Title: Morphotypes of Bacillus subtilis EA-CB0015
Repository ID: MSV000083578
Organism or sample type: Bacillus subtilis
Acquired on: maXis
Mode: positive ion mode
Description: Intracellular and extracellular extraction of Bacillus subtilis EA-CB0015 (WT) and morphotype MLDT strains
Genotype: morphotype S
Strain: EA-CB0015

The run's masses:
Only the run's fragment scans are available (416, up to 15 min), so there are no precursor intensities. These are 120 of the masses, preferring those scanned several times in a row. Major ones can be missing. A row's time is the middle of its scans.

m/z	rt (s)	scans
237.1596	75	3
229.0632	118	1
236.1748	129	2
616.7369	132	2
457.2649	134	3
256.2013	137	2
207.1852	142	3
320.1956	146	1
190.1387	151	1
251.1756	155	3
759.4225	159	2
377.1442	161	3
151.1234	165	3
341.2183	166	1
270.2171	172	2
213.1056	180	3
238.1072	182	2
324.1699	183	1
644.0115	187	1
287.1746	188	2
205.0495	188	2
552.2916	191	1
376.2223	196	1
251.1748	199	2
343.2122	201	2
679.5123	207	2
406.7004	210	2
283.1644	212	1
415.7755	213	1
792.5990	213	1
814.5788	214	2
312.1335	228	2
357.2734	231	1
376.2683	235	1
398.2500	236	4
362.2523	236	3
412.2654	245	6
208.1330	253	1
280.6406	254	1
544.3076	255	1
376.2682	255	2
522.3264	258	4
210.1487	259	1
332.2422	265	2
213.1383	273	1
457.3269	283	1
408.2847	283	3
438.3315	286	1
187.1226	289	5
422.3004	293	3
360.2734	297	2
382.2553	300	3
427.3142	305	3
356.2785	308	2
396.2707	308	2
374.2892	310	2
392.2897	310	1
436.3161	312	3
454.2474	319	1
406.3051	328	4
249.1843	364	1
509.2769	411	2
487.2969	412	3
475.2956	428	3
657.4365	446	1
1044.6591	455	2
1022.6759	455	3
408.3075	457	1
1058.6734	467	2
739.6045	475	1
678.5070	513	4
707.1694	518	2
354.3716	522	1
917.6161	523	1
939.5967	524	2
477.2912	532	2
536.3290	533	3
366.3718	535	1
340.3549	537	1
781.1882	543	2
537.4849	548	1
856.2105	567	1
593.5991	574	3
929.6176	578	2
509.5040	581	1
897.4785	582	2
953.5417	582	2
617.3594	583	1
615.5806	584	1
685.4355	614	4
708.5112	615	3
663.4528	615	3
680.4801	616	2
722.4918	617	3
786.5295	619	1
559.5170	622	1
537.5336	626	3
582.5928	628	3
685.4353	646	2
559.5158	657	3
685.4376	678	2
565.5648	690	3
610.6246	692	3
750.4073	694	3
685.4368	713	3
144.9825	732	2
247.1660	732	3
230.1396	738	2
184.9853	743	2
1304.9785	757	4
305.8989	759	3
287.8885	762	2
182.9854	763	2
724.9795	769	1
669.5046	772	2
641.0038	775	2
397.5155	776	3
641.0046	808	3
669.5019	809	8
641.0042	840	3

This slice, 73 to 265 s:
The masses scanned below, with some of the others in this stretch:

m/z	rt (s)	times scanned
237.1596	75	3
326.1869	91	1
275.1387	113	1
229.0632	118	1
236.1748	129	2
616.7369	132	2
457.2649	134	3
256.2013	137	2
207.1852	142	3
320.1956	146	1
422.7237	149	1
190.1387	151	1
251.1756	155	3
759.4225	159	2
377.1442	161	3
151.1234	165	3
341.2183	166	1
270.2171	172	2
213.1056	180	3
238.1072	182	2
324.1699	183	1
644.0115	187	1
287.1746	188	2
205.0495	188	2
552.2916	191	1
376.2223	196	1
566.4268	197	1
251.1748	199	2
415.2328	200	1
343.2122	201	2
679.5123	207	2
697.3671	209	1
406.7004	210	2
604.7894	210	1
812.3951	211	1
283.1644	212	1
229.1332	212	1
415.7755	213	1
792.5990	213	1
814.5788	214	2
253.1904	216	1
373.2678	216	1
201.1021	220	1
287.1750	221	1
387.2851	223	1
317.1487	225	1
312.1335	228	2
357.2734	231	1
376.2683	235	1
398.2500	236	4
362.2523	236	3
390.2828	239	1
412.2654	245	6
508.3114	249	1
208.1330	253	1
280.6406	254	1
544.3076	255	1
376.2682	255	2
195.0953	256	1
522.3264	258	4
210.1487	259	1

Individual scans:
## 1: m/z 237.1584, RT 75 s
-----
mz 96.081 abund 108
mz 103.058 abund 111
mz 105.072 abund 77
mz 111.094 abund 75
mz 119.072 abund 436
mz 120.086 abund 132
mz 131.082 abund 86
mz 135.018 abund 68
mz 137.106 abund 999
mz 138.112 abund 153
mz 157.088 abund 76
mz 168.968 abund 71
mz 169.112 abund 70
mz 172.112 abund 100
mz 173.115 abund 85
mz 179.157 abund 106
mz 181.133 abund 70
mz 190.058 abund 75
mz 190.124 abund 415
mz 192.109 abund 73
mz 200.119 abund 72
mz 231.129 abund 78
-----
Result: Ion formula probably C13H21N2O2+. This scan alone may not settle the call. Some main peaks are unassigned, so the spectrum may be mixed.

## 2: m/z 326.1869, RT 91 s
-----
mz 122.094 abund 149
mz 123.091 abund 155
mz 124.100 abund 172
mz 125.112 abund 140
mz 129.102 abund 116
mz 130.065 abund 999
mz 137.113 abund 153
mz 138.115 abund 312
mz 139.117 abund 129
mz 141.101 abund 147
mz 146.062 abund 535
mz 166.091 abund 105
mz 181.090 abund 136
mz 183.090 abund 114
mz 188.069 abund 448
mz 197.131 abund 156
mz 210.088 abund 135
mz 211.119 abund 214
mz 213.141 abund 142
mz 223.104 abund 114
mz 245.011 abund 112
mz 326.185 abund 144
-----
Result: No annotation.

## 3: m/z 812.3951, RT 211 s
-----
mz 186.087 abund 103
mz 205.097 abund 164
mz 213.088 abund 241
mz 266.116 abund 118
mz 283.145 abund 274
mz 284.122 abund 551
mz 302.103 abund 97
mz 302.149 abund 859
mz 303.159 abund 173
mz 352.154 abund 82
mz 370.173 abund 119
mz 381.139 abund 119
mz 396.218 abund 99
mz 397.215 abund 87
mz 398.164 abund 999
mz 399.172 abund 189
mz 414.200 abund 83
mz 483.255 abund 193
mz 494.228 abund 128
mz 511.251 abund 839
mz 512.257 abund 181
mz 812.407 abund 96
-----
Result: C38H54N9O11+; most likely C38H53N9O11 as [M+H]+. No structure assigned. (p = 0.75).
Peak formulas, by exact mass: 186.087 C7H12N3O3+; 205.097 C11H13N2O2+; 283.145 C17H19N2O2+

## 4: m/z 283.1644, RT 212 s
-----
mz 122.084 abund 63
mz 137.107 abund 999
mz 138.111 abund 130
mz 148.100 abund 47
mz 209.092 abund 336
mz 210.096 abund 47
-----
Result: Neutral losses: C6H10O4 to 137.107. Tentative formulas, best first: C14H23N2O4+ 0.44.

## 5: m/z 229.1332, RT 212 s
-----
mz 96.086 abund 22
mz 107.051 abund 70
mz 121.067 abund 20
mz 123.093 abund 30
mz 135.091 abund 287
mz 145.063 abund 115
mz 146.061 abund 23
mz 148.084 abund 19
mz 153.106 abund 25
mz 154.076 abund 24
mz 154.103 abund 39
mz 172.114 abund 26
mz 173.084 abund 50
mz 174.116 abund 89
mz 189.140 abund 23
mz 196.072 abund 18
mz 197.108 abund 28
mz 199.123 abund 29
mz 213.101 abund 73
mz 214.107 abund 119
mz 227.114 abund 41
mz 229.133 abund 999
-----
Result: C14H17N2O+; most likely C14H16N2O as [M+H]+. No structure assigned. (p = 0.82).
Peak formulas, by exact mass: 107.051 C7H7O+; 123.093 C7H11N2+; 135.091 C8H11N2+ (C6H6O lost); 146.061 C9H8NO+ (C5H9N lost); 197.108 C13H13N2+ (CH4O lost); 199.123 C13H15N2+ (CH2O lost); 213.101 C13H13N2O+ (CH4 lost); 229.133 C14H17N2O+ (precursor)

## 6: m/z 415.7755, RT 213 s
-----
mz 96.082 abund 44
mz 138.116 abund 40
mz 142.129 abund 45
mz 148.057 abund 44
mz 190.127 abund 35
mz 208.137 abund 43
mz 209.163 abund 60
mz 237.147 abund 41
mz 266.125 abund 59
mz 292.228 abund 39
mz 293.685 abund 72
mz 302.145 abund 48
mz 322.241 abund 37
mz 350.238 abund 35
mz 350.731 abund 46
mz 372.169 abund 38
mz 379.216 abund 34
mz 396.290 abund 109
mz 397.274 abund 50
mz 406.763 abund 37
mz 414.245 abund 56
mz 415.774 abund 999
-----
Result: Low-mass fragments fit 96.082 C6H10N+.

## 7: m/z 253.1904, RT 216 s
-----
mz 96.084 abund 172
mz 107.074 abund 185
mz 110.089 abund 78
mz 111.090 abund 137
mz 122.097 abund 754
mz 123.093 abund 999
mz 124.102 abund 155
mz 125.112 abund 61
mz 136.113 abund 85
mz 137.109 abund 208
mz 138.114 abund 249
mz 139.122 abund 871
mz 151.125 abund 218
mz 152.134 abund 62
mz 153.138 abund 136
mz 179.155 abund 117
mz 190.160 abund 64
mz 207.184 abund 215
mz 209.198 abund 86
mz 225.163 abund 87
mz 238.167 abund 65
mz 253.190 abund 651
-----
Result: C14H25N2O2+; most likely C14H24N2O2 as [M+H]+. No structure assigned. (p = 0.72). Class: Carboxylic acids and derivatives.
Peak formulas, by exact mass: 122.097 C8H12N+; 123.093 C7H11N2+; 136.113 C9H14N+; 137.109 C8H13N2+; 139.122 C8H15N2+; 151.125 C9H15N2+; 153.138 C9H17N2+; 179.155 C11H19N2+ (C3H6O2 lost); 190.160 C13H20N+ (CH5NO2 lost); 207.184 C13H23N2+ (CH2O2 lost); 253.190 C14H25N2O2+ (precursor)

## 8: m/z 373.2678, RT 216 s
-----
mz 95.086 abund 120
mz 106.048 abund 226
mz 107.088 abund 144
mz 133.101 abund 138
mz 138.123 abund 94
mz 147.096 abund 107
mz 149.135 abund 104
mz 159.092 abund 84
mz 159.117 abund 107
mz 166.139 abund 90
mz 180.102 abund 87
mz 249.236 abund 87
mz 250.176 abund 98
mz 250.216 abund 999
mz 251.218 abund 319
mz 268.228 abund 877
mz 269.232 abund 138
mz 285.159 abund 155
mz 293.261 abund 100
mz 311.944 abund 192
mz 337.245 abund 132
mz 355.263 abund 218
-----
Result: [M+H]+ of C19H36N2O5; best candidate, uncertain: Lipoxamycin, CC(C)CCCC(=O)CCCCCCC(=O)CCN(O)C(=O)C(N)CO. (p = 0.68).
Peak formulas, by exact mass: 95.086 C7H11+; 133.101 C10H13+; 159.092 C10H11N2+; 159.117 C12H15+; 180.102 C10H14NO2+; 250.216 C16H28NO+; 268.228 C16H30NO2+; 293.261 C18H33N2O+ (CH4O4 lost); 355.263 C19H35N2O4+ (H2O lost)
Structure candidates for C19H36N2O5 [M+H]+, most likely first: Lipoxamycin, CC(C)CCCC(=O)CCCCCCC(=O)CCN(O)C(=O)C(N)CO: 0.68; none of these: 0.32

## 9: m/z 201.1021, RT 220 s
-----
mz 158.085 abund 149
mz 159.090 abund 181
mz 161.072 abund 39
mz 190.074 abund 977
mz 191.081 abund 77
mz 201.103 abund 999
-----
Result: Ion formula probably C12H13N2O+. Some main peaks are unassigned, so the spectrum may be mixed.

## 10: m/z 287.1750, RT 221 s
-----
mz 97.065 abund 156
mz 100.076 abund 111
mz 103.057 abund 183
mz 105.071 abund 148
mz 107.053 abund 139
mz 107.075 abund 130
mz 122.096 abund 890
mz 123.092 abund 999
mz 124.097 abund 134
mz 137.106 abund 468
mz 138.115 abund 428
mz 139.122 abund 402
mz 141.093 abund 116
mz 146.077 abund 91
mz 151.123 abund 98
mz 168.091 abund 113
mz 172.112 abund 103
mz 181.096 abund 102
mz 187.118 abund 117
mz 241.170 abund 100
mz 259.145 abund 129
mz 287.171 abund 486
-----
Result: C17H23N2O2+; most likely C17H22N2O2 as [M+H]+. No structure assigned. (p = 0.81).
Peak formulas, by exact mass: 97.065 C6H9O+; 100.076 C5H10NO+; 105.071 C8H9+; 122.096 C8H12N+; 123.092 C7H11N2+; 139.122 C8H15N2+; 141.093 C8H13O2+; 151.123 C9H15N2+; 172.112 C12H14N+; 181.096 C9H13N2O2+; 241.170 C16H21N2+ (CH2O2 lost); 259.145 C15H19N2O2+ (C2H4 lost)

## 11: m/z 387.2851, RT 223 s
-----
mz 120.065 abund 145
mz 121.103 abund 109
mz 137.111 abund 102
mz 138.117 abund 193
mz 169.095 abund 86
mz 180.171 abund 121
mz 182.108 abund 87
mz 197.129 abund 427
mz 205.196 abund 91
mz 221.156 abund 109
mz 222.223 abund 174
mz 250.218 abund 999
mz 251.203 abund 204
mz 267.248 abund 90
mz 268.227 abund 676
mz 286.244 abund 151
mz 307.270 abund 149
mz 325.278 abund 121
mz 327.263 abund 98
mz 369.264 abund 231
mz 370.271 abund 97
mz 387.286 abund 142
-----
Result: C20H39N2O5+; most likely C20H38N2O5 as [M+H]+. No structure assigned. This scan alone may not settle the call. (p = 0.90).
Peak formulas, by exact mass: 120.065 C4H10NO3+; 197.129 C10H17N2O2+; 205.196 C15H25+; 222.223 C15H28N+; 250.218 C16H28NO+; 251.203 C16H27O2+; 268.227 C16H30NO2+; 327.263 C18H35N2O3+ (C2H4O2 lost); 387.286 C20H39N2O5+ (precursor)

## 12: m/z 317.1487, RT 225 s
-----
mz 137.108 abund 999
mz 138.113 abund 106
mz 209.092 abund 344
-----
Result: Tentative formulas, best first: C17H21N2O4+ 0.52. Top candidate: [M+H]+ of C17H20N2O4. If C17H21N2O4+: fragment formulas: 209.092 C10H13N2O3+, 137.108 C8H13N2+.

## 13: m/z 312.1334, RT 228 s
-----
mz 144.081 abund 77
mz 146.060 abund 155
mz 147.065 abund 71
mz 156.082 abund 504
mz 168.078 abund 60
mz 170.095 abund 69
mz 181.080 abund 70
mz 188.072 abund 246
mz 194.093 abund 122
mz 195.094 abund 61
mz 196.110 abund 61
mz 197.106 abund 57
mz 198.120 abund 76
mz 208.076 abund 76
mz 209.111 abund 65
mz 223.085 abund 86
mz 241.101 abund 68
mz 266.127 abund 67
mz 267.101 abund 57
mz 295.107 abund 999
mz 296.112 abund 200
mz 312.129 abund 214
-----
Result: C17H18N3O3+; most likely C17H17N3O3 as [M+H]+. No structure assigned. (p = 0.78).
Peak formulas, by exact mass: 144.081 C10H10N+; 146.060 C9H8NO+; 156.082 C11H10N+; 168.078 C7H10N3O2+; 188.072 C11H10NO2+; 194.093 C9H12N3O2+; 208.076 C14H10NO+; 223.085 C14H11N2O+ (C3H7NO2 lost); 295.107 C17H15N2O3+ (NH3 lost)

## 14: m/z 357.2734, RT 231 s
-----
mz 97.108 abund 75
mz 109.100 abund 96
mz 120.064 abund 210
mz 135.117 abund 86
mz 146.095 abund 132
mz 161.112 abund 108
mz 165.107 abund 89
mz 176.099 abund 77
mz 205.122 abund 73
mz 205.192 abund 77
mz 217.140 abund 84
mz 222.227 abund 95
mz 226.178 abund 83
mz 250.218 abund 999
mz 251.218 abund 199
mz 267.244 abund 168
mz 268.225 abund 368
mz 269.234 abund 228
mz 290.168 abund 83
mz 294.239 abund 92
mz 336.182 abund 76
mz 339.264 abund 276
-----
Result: Ion formula probably C19H37N2O4+. (p = 0.58).
Peak formulas, by exact mass: 109.100 C8H13+; 120.064 C4H10NO3+; 135.117 C10H15+; 205.192 C10H25N2O2+; 250.218 C16H28NO+; 267.244 C16H31N2O+ (C3H6O3 lost); 339.264 C19H35N2O3+ (H2O lost)

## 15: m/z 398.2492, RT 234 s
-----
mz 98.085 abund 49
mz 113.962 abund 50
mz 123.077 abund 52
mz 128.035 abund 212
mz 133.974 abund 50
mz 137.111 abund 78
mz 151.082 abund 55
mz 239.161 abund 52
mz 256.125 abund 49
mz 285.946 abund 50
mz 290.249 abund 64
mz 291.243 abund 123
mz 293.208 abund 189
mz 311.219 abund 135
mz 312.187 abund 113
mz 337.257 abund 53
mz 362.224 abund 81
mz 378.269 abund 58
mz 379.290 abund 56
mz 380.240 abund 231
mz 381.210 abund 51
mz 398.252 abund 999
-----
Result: Ion formula probably C19H37NNaO6+. Another ion of the same compound would help confirm this. (p = 0.74).
Peak formulas, by exact mass: 128.035 C5H6NO3+; 239.161 C12H24NaO3+; 293.208 C16H30NaO3+; 311.219 C16H32NaO4+ (C3H5NO2 lost); 380.240 C19H35NNaO5+ (H2O lost); 398.252 C19H37NNaO6+ (precursor)

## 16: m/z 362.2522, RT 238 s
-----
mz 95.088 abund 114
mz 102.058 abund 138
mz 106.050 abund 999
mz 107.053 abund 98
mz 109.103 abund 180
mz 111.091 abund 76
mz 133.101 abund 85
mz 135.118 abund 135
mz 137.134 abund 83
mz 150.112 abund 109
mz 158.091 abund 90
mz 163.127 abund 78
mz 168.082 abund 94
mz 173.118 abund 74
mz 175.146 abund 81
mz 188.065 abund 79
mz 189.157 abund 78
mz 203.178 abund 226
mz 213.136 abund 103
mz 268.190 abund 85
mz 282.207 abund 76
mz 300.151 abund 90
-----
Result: Ion formula probably C18H36NO6+. This scan alone may not settle the call. (p = 0.86).
Peak formulas, by exact mass: 106.050 C3H8NO3+; 133.101 C10H13+; 135.118 C10H15+; 137.134 C10H17+; 150.112 C6H16NO3+; 168.082 C12H10N+; 173.118 C9H17O3+; 203.178 C15H23+; 268.190 C15H26NO3+; 282.207 C16H28NO3+
Structure candidates for C18H35NO6 [M+H]+, most likely first: Broussonetine F, O=C(CCCCO)CCCCCCCC(O)C1NC(CO)C(O)C1O: 0.11; Broussonetine E, O=C(CCCO)CCCCCCCCC(O)C1NC(CO)C(O)C1O: 0.03; none of these: 0.86

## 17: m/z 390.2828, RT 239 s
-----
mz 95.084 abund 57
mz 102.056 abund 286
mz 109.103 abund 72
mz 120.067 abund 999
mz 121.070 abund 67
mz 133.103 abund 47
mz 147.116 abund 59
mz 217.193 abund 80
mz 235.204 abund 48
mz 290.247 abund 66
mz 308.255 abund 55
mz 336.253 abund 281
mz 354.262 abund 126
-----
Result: C20H40NO6+; most likely C20H39NO6 as [M+H]+. No structure assigned. (p = 0.85).
Peak formulas, by exact mass: 102.056 C4H8NO2+; 109.103 C8H13+; 120.067 C4H10NO3+; 147.116 C11H15+; 290.247 C19H32NO+; 336.253 C20H34NO3+ (3 H2O lost); 354.262 C20H36NO4+ (2 H2O lost)

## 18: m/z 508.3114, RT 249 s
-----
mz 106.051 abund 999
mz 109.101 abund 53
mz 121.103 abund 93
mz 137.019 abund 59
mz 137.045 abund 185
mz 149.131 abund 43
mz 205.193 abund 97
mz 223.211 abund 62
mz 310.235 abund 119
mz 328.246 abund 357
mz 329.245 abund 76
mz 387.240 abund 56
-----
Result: Ion formula probably C24H46NO10+. This scan alone may not settle the call. (p = 0.82).
Peak formulas, by exact mass: 106.051 C3H8NO3+; 109.101 C8H13+; 121.103 C9H13+; 137.045 C4H9O5+; 149.131 C11H17+; 387.240 C20H35O7+
Structure candidates for C24H45NO10 [M+H]+, most likely first: Broussonetine A, O=C(CCCO)CCCCCCCCCC1NC(CO)C(O)C1OC1OC(CO)C(O)C(O)C1O: 0.14; Broussonetine B, O=C(CCCCO)CCCCCCCCC1NC(CO)C(O)C1OC1OC(CO)C(O)C(O)C1O: 0.13; O=C(O)CC(CCCCCCCCCC1CCC(O)C(CO)N1)OC1OC(CO)C(O)C(O)C1O: 0.03; none of these: 0.70

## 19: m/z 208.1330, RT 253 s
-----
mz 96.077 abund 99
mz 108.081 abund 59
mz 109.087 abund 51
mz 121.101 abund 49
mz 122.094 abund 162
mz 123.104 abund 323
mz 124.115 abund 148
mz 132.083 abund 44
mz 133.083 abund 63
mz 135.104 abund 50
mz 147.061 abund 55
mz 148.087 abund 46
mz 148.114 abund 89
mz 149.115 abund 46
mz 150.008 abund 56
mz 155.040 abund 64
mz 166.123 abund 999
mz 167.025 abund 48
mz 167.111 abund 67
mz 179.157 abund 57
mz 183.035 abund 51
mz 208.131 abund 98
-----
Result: Ion formula probably C12H18NO2+. This scan alone may not settle the call. (p = 0.89).
Peak formulas, by exact mass: 108.081 C7H10N+; 121.101 C9H13+ (C3H5NO2 lost); 148.114 C10H14N+ (C2H4O2 lost); 166.123 C10H16NO+ (C2H2O lost)

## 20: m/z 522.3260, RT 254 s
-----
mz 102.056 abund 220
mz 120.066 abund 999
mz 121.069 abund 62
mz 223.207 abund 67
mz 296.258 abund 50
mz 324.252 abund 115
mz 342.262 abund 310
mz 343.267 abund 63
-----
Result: C25H48NO10+; most likely C25H47NO10 as [M+H]+. No structure assigned. (p = 0.83).
Peak formulas, by exact mass: 102.056 C4H8NO2+; 120.066 C4H10NO3+; 223.207 C15H27O+; 296.258 C18H34NO2+; 324.252 C19H34NO3+; 342.262 C19H36NO4+

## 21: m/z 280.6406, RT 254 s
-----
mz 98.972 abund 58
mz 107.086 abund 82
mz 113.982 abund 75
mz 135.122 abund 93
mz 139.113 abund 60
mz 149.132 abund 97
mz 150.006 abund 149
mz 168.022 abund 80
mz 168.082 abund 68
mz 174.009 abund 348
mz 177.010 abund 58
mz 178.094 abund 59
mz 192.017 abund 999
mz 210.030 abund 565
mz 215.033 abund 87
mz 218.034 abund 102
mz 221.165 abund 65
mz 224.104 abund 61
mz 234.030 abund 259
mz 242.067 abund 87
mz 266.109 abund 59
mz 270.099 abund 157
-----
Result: No annotation.

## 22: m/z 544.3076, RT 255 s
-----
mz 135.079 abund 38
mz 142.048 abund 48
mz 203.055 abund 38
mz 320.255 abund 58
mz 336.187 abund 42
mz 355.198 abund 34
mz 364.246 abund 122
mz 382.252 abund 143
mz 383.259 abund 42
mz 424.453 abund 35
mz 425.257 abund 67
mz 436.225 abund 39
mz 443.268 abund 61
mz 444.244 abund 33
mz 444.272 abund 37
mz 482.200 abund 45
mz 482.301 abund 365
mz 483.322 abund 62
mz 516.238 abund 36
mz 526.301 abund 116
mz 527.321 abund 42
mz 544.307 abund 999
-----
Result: Elutes with scan 20, and together they fit one molecule, C25H47NO10, as [M+H]+ there and [M+Na]+ here. That would make the ion C25H47NNaO10+.
Peak formulas, by exact mass: 135.079 C7H12NaO+; 142.048 C4H9NNaO3+; 320.255 C18H35NNaO2+; 355.198 C15H31O9+; 364.246 C19H35NNaO4+; 425.257 C23H37O7+; 443.268 C23H39O8+; 482.301 C22H44NO10+ (C3H3Na lost); 526.301 C25H45NNaO9+ (H2O lost); 544.307 C25H47NNaO10+ (precursor)

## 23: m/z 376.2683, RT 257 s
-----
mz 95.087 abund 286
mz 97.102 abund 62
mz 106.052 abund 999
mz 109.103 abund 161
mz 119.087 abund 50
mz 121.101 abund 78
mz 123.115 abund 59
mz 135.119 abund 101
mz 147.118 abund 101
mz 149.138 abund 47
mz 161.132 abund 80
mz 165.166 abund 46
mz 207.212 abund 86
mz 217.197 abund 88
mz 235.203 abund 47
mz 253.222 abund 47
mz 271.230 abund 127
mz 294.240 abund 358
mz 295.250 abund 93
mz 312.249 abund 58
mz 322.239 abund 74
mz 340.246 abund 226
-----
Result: C19H38NO6+; most likely C19H37NO6 as [M+H]+. No structure assigned.

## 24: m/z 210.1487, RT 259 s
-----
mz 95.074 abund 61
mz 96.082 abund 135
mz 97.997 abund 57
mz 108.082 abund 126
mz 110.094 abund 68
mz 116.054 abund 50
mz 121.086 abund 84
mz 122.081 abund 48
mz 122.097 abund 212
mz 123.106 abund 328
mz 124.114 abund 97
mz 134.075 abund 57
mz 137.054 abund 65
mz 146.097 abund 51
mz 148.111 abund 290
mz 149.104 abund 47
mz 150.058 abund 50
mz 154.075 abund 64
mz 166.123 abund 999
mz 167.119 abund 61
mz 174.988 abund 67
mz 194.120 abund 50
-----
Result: C12H20NO2+; most likely C12H19NO2 as [M+H]+. No structure assigned. (p = 0.82).
Peak formulas, by exact mass: 96.082 C6H10N+; 108.082 C7H10N+; 122.097 C8H12N+ (C4H8O2 lost); 146.097 C10H12N+; 148.111 C10H14N+ (C2H6O2 lost); 166.123 C10H16NO+ (C2H4O lost)

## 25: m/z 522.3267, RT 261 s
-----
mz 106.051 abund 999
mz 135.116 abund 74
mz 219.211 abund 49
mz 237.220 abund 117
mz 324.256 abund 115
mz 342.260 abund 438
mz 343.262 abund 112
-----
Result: C25H48NO10+; most likely C25H47NO10 as [M+H]+. No structure assigned. (p = 0.85). Class: Fatty Acyls.
Peak formulas, by exact mass: 106.051 C3H8NO3+; 135.116 C10H15+; 219.211 C16H27+; 237.220 C16H29O+; 324.256 C19H34NO3+

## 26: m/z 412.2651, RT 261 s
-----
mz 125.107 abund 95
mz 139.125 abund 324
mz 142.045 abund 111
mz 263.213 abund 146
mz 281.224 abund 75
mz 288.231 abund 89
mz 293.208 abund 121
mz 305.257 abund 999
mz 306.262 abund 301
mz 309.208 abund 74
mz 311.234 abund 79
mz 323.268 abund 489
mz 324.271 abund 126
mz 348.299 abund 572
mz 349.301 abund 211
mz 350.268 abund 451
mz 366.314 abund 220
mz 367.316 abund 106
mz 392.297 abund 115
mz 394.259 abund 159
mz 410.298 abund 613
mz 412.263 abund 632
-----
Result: Neutral losses: H2O to 394.259. Low-mass fragments fit 139.125 C8H15N2+.

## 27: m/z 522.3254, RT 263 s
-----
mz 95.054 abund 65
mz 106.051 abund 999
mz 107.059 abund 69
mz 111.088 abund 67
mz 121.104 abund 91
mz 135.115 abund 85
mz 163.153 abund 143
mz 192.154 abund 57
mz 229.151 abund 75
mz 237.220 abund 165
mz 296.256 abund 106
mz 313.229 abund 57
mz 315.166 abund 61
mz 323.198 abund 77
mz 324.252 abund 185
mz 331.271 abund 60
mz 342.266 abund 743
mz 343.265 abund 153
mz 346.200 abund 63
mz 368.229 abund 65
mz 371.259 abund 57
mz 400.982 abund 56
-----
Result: Ion formula probably C25H48NO10+. (p = 0.87).
Peak formulas, by exact mass: 106.051 C3H8NO3+; 237.220 C16H29O+; 315.166 C12H27O9+; 324.252 C19H34NO3+; 342.266 C19H36NO4+; 343.265 C23H35O2+; 368.229 C16H34NO8+; 371.259 C24H35O3+

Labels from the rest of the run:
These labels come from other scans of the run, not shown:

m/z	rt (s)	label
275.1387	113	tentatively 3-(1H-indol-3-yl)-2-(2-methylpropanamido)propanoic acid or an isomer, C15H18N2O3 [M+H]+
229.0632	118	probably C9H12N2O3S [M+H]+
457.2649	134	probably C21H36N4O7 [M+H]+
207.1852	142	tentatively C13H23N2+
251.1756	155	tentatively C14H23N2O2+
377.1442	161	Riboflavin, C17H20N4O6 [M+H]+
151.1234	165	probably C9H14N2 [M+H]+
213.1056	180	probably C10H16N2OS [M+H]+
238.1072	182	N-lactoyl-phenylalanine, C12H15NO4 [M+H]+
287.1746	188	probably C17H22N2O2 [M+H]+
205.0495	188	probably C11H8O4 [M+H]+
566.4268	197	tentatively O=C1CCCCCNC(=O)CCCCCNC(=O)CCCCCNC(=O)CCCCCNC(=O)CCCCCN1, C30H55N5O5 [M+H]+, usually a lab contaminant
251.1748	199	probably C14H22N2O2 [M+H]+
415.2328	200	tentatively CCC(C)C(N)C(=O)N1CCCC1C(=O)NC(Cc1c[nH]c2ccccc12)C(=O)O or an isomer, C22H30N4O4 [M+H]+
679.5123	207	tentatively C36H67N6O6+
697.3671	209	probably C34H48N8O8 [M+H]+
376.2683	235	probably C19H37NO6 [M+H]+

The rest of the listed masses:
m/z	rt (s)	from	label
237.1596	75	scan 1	tentatively C13H21N2O2+ (the spectrum may be mixed)
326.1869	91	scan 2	unknown
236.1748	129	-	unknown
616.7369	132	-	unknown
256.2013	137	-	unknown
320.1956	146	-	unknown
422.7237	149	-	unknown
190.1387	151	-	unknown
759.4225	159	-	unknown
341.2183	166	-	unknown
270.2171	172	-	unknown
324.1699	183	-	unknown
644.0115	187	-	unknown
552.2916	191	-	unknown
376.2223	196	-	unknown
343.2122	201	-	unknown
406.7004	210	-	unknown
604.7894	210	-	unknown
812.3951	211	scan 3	probably C38H53N9O11 [M+H]+
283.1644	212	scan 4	unknown
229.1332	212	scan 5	probably C14H16N2O [M+H]+
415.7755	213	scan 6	unknown
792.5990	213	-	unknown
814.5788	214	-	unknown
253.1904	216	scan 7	probably C14H24N2O2 [M+H]+
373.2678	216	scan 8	tentatively Lipoxamycin, C19H36N2O5 [M+H]+
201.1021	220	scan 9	tentatively C12H13N2O+ (the spectrum may be mixed)
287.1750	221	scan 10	probably C17H22N2O2 [M+H]+
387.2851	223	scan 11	probably C20H38N2O5 [M+H]+
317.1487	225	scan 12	unknown
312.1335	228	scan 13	probably C17H17N3O3 [M+H]+
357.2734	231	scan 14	tentatively C19H37N2O4+
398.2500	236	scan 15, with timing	probably [M+Na]+ of the molecule that gives 376.2683 (C19H37NO6)
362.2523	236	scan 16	tentatively C18H36NO6+
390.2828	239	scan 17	probably C20H39NO6 [M+H]+
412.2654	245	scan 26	unknown
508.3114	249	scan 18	tentatively C24H46NO10+
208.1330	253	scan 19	tentatively C12H18NO2+
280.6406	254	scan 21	unknown
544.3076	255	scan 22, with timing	probably [M+Na]+ of the molecule that gives 522.3264 (C25H47NO10)
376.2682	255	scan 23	probably C19H37NO6 [M+H]+
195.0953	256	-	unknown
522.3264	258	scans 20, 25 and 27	probably C25H47NO10 [M+H]+
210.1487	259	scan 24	probably C12H19NO2 [M+H]+

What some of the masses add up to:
- At 235 s, 2 masses probably come from one molecule, C19H37NO6: 376.2683 [M+H]+ and 398.2500 [M+Na]+.
- At 258 s, 2 masses probably come from one molecule, C25H47NO10: 522.3264 [M+H]+ and 544.3076 [M+Na]+.